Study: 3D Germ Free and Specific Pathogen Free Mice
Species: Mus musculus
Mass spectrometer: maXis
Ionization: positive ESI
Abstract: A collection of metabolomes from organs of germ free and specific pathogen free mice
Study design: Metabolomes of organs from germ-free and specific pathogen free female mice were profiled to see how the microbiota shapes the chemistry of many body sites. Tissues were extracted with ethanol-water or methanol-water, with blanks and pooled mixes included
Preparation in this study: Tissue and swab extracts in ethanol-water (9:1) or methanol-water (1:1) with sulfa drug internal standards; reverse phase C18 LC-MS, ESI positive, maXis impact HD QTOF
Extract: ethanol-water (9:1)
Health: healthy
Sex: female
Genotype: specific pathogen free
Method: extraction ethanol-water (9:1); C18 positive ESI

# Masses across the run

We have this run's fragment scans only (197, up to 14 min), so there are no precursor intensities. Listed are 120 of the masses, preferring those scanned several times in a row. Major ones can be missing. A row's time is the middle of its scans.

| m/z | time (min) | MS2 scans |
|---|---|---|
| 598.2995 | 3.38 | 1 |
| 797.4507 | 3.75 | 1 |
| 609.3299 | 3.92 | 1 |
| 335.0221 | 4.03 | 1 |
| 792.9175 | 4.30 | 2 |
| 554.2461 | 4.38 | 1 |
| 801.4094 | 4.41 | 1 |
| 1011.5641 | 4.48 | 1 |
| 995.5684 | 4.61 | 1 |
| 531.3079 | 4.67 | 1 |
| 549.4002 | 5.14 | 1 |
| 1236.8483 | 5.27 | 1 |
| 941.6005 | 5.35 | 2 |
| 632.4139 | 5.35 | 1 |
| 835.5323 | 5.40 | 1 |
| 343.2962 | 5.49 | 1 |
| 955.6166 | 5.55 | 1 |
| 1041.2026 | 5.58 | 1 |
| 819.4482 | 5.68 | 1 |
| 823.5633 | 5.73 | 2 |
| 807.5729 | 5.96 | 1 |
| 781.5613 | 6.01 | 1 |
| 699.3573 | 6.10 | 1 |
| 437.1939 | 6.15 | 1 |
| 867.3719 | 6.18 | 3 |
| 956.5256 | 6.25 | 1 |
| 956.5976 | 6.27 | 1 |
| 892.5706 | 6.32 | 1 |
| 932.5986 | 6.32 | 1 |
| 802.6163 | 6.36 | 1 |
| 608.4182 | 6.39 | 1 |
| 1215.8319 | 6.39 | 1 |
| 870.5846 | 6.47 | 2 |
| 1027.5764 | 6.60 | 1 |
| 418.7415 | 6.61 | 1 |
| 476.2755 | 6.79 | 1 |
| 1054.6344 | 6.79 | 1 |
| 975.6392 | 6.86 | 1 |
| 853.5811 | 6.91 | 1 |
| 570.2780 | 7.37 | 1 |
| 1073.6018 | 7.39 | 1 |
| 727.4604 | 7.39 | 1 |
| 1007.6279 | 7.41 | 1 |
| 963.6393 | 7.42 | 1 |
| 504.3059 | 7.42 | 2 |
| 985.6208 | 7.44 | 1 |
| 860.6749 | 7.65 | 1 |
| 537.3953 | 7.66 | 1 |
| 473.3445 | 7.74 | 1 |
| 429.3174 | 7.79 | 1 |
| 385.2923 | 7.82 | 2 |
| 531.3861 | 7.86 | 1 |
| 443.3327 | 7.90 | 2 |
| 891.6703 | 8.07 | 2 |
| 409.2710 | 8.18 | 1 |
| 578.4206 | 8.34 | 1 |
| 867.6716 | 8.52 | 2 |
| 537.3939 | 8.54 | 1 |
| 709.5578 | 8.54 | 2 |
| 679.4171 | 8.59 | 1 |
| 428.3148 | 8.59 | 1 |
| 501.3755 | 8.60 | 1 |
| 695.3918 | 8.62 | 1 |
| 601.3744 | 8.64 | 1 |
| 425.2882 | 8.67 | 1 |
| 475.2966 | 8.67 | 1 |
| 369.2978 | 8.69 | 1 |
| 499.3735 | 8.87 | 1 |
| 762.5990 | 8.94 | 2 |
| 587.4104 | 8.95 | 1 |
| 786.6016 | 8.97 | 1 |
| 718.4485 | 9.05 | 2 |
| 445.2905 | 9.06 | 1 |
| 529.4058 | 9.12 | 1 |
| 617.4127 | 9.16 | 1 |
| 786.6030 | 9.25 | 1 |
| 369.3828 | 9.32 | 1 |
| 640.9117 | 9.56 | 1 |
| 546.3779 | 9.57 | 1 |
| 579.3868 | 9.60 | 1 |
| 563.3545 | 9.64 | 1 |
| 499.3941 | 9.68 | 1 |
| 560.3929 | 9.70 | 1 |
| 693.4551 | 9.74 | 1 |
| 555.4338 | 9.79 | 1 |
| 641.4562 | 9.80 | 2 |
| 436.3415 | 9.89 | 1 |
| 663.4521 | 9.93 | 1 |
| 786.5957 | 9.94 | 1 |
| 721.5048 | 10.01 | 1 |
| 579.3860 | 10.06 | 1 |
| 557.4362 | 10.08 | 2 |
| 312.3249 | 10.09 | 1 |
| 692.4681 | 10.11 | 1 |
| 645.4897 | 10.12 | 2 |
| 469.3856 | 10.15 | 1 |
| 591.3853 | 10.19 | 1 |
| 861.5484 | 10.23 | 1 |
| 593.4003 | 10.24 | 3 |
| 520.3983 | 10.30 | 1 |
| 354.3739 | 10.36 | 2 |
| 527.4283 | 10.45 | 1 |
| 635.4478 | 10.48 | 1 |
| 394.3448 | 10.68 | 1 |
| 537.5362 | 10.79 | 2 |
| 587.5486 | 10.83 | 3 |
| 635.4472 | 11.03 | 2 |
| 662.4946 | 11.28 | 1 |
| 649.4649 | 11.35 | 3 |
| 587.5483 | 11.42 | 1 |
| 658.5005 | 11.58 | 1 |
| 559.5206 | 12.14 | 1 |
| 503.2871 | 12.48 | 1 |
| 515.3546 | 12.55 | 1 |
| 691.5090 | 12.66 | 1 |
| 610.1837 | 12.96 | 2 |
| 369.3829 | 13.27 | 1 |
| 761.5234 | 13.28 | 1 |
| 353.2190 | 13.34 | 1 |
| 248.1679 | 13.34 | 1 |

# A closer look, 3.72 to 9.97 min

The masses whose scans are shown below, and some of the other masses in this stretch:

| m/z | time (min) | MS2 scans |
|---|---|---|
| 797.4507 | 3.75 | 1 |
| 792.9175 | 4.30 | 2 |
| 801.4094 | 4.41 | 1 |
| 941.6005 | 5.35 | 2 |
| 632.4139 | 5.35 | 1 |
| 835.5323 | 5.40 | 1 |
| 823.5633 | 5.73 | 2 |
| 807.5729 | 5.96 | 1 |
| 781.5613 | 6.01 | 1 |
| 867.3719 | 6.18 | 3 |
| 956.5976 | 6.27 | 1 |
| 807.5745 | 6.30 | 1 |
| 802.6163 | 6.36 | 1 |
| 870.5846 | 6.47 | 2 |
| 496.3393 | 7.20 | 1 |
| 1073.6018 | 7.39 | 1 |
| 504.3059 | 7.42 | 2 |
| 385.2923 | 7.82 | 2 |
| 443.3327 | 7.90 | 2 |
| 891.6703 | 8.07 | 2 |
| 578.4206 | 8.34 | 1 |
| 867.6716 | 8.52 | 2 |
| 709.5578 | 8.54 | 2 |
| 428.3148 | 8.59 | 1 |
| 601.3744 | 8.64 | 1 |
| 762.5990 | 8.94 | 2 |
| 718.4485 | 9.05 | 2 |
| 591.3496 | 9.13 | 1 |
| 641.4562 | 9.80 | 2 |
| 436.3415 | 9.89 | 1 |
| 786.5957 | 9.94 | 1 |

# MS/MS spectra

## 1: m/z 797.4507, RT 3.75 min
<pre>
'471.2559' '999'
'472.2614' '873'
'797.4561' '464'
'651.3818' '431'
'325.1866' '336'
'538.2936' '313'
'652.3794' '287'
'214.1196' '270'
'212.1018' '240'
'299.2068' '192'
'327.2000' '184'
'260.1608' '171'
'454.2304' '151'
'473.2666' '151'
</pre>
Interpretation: Best ion formula, uncertain: C35H61N10O11+. This scan alone may not settle the call. Estimated probability 0.73.

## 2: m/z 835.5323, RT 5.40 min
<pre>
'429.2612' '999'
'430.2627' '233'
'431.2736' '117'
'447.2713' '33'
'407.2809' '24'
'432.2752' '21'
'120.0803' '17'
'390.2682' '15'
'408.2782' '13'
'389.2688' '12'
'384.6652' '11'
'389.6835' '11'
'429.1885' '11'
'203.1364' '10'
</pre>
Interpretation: Composition C48H76NaO10+; not identified further. Estimated probability 0.97. Likely class: Steroids and steroid derivatives.

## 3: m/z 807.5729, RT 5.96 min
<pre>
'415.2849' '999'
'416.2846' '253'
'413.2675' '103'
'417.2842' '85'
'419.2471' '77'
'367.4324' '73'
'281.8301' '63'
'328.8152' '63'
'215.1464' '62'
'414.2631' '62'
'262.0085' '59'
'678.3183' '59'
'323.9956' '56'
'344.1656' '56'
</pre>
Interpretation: Composition C48H80NaO8+; not identified further. Estimated probability 0.98.

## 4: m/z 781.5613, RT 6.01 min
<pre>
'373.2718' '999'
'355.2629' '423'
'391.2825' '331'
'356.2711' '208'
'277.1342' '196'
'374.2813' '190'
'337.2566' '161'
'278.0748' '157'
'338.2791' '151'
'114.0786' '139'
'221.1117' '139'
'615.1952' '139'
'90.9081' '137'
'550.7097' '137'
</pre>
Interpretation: Composition C48H77O8+; not identified further.

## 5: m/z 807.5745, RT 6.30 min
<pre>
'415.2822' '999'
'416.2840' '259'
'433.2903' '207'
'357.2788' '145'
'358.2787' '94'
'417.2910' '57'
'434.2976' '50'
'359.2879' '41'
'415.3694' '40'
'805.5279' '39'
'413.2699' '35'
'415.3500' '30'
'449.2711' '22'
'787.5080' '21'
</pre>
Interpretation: Composition C48H80NaO8+; not identified further. Estimated probability 0.97.

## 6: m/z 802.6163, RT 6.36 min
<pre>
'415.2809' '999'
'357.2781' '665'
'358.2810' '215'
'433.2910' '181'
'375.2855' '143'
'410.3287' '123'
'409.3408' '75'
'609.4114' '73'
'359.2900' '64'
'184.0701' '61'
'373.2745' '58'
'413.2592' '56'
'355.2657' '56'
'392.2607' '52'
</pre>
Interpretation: Best ion formula, uncertain: C48H84NO8+. Another ion of the same compound would help confirm this.

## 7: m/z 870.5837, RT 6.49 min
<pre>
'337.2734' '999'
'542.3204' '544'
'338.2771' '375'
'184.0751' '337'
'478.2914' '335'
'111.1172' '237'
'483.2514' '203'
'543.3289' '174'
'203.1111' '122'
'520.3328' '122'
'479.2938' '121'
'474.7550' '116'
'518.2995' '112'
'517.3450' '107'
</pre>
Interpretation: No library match. No formula scored well. Fragments with one fitting formula: 111.1172 C8H15+.

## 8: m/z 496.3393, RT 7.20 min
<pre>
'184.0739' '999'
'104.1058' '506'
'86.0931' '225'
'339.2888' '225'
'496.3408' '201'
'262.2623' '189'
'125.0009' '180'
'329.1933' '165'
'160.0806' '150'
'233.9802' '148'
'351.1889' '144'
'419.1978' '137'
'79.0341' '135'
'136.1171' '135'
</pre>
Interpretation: lysophosphatidylcholine; LPC 16:0; C24H50NO7P; [M+H]+.

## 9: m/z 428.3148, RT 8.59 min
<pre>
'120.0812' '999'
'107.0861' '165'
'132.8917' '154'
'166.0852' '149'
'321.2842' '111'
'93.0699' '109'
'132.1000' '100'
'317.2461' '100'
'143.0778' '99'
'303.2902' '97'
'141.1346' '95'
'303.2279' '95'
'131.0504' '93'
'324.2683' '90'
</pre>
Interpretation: C27H42NO3+; most likely C27H41NO3 as [M+H]+. No structure assigned. Estimated probability 0.91. Likely class: Carboxylic acids and derivatives.

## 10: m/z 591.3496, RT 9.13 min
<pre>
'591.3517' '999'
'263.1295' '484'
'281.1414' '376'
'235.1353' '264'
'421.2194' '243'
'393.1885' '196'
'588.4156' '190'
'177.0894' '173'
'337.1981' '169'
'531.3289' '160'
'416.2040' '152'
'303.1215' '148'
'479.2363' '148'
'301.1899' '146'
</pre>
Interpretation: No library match. No formula scored well. Neutral losses: C2H4O2 to 531.3289.

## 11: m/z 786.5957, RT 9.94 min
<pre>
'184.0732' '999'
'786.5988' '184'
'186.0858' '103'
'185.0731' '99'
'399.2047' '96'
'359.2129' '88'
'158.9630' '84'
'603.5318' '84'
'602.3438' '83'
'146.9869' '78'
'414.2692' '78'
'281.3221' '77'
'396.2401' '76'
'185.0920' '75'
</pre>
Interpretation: Best ion formula, uncertain: C44H85NO8P+. Estimated probability 0.56.

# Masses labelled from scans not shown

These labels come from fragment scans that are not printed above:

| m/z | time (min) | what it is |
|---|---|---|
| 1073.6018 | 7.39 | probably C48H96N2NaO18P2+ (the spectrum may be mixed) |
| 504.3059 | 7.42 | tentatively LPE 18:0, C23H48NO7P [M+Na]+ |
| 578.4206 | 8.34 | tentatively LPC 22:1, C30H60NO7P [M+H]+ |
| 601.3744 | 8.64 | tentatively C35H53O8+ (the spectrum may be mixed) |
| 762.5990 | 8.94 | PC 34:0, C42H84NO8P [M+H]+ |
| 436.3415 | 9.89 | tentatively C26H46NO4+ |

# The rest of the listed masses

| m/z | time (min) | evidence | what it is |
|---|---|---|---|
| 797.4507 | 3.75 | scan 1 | tentatively C35H61N10O11+ |
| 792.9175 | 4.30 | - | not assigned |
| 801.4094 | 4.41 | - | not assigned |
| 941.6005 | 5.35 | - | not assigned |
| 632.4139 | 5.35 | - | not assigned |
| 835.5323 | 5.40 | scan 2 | C48H76NaO10+ |
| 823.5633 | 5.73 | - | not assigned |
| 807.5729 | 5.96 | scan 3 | C48H80NaO8+ |
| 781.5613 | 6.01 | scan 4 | probably C48H77O8+ |
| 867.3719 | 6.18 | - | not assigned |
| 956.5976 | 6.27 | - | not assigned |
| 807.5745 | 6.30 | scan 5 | C48H80NaO8+ |
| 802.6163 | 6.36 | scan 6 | tentatively C48H84NO8+ |
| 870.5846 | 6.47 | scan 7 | not assigned |
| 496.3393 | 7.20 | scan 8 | LPC 16:0, C24H50NO7P [M+H]+ |
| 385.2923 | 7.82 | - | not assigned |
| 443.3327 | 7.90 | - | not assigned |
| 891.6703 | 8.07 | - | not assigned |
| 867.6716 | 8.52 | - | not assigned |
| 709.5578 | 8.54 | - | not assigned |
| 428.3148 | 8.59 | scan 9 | probably C27H41NO3 [M+H]+ |
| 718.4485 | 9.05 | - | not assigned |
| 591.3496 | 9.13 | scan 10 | not assigned |
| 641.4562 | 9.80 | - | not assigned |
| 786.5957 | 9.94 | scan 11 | tentatively C44H85NO8P+ |